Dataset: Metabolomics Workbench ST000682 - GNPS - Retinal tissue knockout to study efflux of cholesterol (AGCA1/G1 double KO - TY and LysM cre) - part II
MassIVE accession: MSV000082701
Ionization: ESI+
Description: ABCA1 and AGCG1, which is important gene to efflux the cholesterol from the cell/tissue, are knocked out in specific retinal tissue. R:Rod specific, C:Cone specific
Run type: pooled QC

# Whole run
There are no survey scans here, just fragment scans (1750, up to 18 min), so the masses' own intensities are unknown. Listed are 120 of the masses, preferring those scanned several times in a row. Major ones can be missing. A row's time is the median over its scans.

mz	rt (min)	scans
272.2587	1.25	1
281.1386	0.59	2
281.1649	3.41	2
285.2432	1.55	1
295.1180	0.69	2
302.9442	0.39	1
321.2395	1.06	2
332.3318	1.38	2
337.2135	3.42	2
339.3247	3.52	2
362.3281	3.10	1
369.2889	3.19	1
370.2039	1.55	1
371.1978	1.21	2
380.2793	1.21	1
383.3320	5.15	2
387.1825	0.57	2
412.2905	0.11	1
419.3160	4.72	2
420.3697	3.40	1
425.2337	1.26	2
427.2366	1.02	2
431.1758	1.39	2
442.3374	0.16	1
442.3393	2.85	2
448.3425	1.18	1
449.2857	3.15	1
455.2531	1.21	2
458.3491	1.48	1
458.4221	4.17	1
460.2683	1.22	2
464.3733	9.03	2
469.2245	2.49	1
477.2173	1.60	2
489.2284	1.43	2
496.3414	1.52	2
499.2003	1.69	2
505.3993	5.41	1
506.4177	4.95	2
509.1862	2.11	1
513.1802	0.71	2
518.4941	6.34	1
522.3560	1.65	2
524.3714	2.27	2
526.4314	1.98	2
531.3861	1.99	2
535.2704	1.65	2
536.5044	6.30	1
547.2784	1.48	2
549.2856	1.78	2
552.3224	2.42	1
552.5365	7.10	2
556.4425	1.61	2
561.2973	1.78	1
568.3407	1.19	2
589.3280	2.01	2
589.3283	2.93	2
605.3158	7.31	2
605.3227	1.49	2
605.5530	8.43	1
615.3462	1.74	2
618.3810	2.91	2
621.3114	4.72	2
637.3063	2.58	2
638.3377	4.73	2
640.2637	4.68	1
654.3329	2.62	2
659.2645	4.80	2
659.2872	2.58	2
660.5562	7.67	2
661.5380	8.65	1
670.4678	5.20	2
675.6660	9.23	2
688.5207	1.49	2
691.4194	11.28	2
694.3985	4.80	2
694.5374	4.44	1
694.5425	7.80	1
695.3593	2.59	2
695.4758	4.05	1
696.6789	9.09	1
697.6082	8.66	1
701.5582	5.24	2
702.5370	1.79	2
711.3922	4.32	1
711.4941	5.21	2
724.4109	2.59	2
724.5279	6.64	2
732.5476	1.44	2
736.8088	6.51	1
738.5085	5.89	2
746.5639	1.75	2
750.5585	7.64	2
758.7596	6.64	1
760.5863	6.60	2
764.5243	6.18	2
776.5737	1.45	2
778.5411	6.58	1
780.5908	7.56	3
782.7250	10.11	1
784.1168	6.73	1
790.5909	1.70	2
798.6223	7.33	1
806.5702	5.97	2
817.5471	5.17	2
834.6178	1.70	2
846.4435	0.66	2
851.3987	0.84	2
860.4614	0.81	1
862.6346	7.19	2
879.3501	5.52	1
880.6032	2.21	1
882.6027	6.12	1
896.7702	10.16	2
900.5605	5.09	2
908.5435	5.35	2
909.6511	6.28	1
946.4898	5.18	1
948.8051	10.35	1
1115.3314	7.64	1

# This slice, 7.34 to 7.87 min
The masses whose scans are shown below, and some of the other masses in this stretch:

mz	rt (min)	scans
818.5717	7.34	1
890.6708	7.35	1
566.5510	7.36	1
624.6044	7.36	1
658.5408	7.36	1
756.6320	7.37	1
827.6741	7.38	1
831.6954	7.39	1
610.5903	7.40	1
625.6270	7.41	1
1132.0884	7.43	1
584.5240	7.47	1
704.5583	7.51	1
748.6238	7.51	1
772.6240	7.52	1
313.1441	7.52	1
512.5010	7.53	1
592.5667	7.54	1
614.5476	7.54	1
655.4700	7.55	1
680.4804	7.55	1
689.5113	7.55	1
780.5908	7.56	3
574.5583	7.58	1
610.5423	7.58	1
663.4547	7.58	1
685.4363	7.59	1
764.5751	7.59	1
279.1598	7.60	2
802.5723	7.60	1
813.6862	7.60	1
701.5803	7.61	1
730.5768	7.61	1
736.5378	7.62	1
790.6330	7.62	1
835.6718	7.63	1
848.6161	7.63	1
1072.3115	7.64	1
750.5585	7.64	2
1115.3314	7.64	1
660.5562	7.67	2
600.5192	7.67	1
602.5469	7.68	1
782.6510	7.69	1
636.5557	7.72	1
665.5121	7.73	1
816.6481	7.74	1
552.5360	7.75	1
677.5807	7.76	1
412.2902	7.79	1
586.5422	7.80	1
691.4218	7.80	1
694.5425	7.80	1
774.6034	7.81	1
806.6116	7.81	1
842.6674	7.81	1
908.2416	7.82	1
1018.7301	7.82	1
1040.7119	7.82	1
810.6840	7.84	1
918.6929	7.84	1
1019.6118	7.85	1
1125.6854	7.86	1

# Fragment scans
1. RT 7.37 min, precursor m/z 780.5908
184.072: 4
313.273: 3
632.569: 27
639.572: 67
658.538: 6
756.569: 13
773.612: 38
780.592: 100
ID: Ion formula C45H83NO7P+; adduct and structure open. (p = 0.94) Class: Glycerophospholipids.

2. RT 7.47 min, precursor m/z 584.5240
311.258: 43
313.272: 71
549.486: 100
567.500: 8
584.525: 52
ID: Fragments are those of a diacylglycerol. Mass fits DG 16:0_16:1, C35H66O5, as [M+NH4]+.

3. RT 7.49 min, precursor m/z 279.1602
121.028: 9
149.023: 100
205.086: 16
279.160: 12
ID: Likely formula C16H22O4 ([M+H]+, ion C16H23O4+). (p = 0.97).
Possible structures for C16H22O4 [M+H]+ (probability): Octyl hydrogen phthalate, CCCCCCCCOC(=O)c1ccccc1C(=O)O 44%; Dibutyl phthalate, CCCCOC(=O)c1ccccc1C(=O)OCCCC 11%; Diisobutyl phthalate, CC(C)COC(=O)c1ccccc1C(=O)OCC(C)C 4%; Butyl isobutyl phthalate, CCCCOC(=O)c1ccccc1C(=O)OCC(C)C 3%; other 38%

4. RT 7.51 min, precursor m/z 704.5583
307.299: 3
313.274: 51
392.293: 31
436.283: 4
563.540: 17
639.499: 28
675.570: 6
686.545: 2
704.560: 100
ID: Ion formula C39H79NO7P+; adduct and structure open. (p = 1.00) Class: Glycerophospholipids.

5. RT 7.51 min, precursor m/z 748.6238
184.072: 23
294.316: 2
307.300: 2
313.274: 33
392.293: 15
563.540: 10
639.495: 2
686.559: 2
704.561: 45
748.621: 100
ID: Level 3: PC O-34:0 | C42H86NO7P | [M+H]+. Sum composition; the individual chains are not resolved.

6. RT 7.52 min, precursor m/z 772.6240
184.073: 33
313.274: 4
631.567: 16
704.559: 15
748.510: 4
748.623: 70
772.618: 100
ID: Mass differences fit C5H8 to 704.559. Tentative composition C44H87NO7P+.

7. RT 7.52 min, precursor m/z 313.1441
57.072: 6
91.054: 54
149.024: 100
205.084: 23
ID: [M+H]+ of C19H20O4; probably Benzyl butyl phthalate, CCCCOC(=O)c1ccccc1C(=O)OCc1ccccc1 or a near isomer. (p = 0.81). Class: Benzene and substituted derivatives.
Possible structures for C19H20O4 [M+H]+ (probability): Benzyl butyl phthalate, CCCCOC(=O)c1ccccc1C(=O)OCc1ccccc1 45%; other 55%

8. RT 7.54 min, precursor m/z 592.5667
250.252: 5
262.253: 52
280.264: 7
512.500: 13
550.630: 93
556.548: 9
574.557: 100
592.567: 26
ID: Ion formula C38H74NO3+; adduct and structure open. (p = 1.00)

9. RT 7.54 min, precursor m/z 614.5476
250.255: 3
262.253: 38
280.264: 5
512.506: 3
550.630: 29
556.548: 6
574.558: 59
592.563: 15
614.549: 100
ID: Tentatively the lipid Cer 38:2;O2 (C38H73NO3, [M+Na]+). (p = 0.67)

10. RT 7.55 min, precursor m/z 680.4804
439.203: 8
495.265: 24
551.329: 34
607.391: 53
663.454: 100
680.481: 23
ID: Mass differences fit NH3 to 663.454. Tentatively Tris(2,4-di-tert-butylphenyl)phosphate, CC(C)(C)c1ccc(OP(=O)(Oc2ccc(C(C)(C)C)cc2C(C)(C)C)Oc2ccc(C(C)(C)C)cc2C(C)(C)C)c(C(C)(C)C)c1 (C42H63O4P, [M+NH4]+). (p = 0.53). Class: Organic phosphoric acids and derivatives.
Possible structures for C42H63O4P [M+NH4]+ (probability): Tris(2,4-di-tert-butylphenyl)phosphate, CC(C)(C)c1ccc(OP(=O)(Oc2ccc(C(C)(C)C)cc2C(C)(C)C)Oc2ccc(C(C)(C)C)cc2C(C)(C)C)c(C(C)(C)C)c1 53%; tris(3,5-ditert-butylphenyl) phosphate, CC(C)(C)c1cc(OP(=O)(Oc2cc(C(C)(C)C)cc(C(C)(C)C)c2)Oc2cc(C(C)(C)C)cc(C(C)(C)C)c2)cc(C(C)(C)C)c1 4%; other 43%

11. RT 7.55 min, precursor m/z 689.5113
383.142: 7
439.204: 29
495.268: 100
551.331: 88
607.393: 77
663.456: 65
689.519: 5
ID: Tentative composition C43H70NaO5+. Another ion of the same compound would help confirm this. Some main peaks are unassigned, so the spectrum may be mixed.

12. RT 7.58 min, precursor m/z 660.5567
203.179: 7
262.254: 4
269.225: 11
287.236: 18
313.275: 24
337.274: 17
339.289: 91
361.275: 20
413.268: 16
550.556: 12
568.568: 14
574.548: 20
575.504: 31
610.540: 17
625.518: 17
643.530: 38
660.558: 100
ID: diacylglycerol; DG 18:1_20:4; C41H70O5; [M+NH4]+.

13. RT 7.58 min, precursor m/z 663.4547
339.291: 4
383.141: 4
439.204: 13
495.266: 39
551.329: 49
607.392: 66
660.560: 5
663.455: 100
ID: Elutes with scan 10, and the two masses fit one molecule, C42H63O4P, as [M+NH4]+ there and [M+H]+ here. Neutral formula C42H63O4P ([M+H]+); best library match Tris(2,4-di-tert-butylphenyl)phosphate, SMILES CC(C)(C)c1ccc(OP(=O)(Oc2ccc(C(C)(C)C)cc2C(C)(C)C)Oc2ccc(C(C)(C)C)cc2C(C)(C)C)c(C(C)(C)C)c1. Compound class: Organic phosphoric acids and derivatives.

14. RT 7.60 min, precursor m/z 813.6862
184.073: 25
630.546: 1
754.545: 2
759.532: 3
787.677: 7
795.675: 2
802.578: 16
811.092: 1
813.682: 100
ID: [M+H]+ of SM 42:2;O2, C47H93N2O6P (rule-based lipid annotation). Only the total of carbons and double bonds is known.

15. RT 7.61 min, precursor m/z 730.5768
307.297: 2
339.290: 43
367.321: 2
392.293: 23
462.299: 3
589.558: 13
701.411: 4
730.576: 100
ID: Ion formula C41H81NO7P+; adduct and structure open. (p = 1.00) Class: Glycerophospholipids.

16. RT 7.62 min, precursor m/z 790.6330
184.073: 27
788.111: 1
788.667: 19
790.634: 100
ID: [M+H]+ of PC 36:0, C44H88NO8P (rule-based lipid annotation). Sum composition; the individual chains are not resolved.

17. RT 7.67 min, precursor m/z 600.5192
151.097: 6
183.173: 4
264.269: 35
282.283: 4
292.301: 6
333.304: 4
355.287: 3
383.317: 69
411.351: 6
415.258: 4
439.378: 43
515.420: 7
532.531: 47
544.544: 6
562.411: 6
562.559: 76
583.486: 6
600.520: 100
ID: Tentative composition C35H70NO6+. (p = 0.75) Class: Glycerolipids.

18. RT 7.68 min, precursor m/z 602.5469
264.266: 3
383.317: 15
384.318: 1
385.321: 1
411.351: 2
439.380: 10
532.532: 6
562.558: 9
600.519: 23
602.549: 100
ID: Tentative composition C37H73NNaO3+. Another ion of the same compound would help confirm this.

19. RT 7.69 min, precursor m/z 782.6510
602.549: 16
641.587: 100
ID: Tentative composition C46H88NO8+. (p = 0.51)

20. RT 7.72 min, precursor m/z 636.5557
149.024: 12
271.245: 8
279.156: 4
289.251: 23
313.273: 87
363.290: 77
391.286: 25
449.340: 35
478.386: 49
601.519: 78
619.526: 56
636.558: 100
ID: Ion formula C39H74NO5+; adduct and structure open. (p = 1.00)

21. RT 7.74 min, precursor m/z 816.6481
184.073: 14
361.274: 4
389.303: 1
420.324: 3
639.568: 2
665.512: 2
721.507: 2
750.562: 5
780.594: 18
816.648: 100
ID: Level 3: PC 38:1 | C46H90NO8P | [M+H]+.

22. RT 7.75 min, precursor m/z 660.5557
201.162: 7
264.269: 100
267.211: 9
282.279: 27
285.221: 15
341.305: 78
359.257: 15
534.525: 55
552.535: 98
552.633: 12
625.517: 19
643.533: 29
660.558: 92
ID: Ion formula C41H74NO5+; adduct and structure open. (p = 0.94) Class: Glycerolipids.

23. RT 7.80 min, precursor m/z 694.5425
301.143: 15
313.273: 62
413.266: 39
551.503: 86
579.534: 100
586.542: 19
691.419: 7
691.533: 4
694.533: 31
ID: Tentative composition C37H77NO8P+. This scan alone may not settle the call. (p = 0.83)

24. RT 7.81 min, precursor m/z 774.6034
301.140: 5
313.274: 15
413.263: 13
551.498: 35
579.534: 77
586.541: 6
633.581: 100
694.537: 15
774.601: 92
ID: phosphatidylethanolamine; PE 38:1; C43H84NO8P; [M+H]+.

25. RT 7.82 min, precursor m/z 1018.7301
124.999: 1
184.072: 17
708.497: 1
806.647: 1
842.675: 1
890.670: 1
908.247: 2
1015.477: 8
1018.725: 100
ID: Probably PC 54:12, C62H100NO8P, as [M+H]+. (p = 0.89)

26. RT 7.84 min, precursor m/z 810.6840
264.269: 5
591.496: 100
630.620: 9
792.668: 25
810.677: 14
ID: Lipid HexCer 42:2;O2 (C48H91NO8, [M+H]+); chains and positions are not fixed. (p = 0.95)

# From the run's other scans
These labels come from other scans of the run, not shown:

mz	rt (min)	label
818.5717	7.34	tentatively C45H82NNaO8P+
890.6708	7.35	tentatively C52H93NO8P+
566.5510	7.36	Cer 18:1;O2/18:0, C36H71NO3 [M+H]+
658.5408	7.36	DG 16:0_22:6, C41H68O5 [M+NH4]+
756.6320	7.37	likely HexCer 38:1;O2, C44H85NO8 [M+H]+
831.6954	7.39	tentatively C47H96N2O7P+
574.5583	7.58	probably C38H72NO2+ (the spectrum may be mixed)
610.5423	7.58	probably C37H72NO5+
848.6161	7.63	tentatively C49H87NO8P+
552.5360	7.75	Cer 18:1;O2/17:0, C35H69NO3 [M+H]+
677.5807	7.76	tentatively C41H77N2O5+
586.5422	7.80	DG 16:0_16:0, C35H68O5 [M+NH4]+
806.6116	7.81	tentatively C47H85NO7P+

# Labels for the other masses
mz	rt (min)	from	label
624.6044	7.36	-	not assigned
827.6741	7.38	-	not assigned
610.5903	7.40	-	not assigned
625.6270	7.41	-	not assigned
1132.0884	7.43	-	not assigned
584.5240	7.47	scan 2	DG 16:0_16:1, C35H66O5 [M+NH4]+
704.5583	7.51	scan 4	C39H79NO7P+
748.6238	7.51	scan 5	PC O-34:0, C42H86NO7P [M+H]+
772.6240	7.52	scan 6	tentatively C44H87NO7P+
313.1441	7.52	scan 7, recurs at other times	likely Benzyl butyl phthalate or an isomer, C19H20O4 [M+H]+, usually a lab contaminant (perhaps background, or a peak's tail)
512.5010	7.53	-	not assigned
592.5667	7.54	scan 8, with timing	probably [M+H]+ of the molecule that gives 614.5476 (tentatively Cer 38:2;O2)
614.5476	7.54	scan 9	tentatively Cer 38:2;O2, C38H73NO3 [M+Na]+
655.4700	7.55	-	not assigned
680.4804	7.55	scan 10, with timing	probably [M+NH4]+ of the molecule that gives 663.4547 (putatively Tris(2,4-di-tert-butylphenyl)phosphate), usually a lab contaminant
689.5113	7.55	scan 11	tentatively C43H70NaO5+ (the spectrum may be mixed)
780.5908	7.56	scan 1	C45H83NO7P+
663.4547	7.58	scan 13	putatively Tris(2,4-di-tert-butylphenyl)phosphate, C42H63O4P [M+H]+, usually a lab contaminant
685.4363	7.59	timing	probably [M+Na]+ of the molecule that gives 663.4547 (putatively Tris(2,4-di-tert-butylphenyl)phosphate), usually a lab contaminant
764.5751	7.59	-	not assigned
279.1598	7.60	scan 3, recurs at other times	probably C16H22O4 [M+H]+ (perhaps background, or a peak's tail)
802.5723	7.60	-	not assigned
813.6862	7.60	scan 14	SM 42:2;O2, C47H93N2O6P [M+H]+
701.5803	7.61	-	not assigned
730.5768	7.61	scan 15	C41H81NO7P+
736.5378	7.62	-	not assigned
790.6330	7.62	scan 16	PC 36:0, C44H88NO8P [M+H]+
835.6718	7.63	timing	probably [M+Na]+ of the molecule that gives 813.6862 (SM 42:2;O2)
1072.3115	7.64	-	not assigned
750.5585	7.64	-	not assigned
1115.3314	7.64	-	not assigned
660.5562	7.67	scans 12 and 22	DG 18:1_20:4, C41H70O5 [M+NH4]+
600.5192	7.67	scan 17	tentatively C35H70NO6+
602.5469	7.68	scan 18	tentatively C37H73NNaO3+
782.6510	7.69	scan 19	tentatively C46H88NO8+
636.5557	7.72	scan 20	C39H74NO5+
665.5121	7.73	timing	probably [M+Na]+ of the molecule that gives 660.5562 (DG 18:1_20:4)
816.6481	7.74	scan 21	PC 38:1, C46H90NO8P [M+H]+
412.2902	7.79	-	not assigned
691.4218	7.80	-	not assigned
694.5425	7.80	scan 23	tentatively C37H77NO8P+
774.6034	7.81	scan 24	PE 38:1, C43H84NO8P [M+H]+
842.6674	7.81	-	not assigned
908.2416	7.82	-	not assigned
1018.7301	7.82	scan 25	likely PC 54:12, C62H100NO8P [M+H]+
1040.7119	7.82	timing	probably [M+Na]+ of the molecule that gives 1018.7301 (likely PC 54:12)
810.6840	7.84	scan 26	HexCer 42:2;O2, C48H91NO8 [M+H]+
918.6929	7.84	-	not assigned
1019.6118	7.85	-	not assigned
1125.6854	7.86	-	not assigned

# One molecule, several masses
- At 7.54 min, 2 masses probably come from one molecule, tentatively Cer 38:2;O2 (C38H73NO3): 614.5476 [M+Na]+ and 592.5667 [M+H]+.
- At 7.58 min, 3 masses probably come from one molecule, putatively Tris(2,4-di-tert-butylphenyl)phosphate (C42H63O4P), usually a lab contaminant: 663.4547 [M+H]+, 685.4363 [M+Na]+ and 680.4804 [M+NH4]+.
- At 7.60 min, 2 masses probably come from one molecule, SM 42:2;O2 (C47H93N2O6P): 813.6862 [M+H]+ and 835.6718 [M+Na]+.
- At 7.67 min, 2 masses probably come from one molecule, DG 18:1_20:4 (C41H70O5): 660.5562 [M+NH4]+ and 665.5121 [M+Na]+.
- At 7.82 min, 2 masses probably come from one molecule, likely PC 54:12 (C62H100NO8P): 1018.7301 [M+H]+ and 1040.7119 [M+Na]+.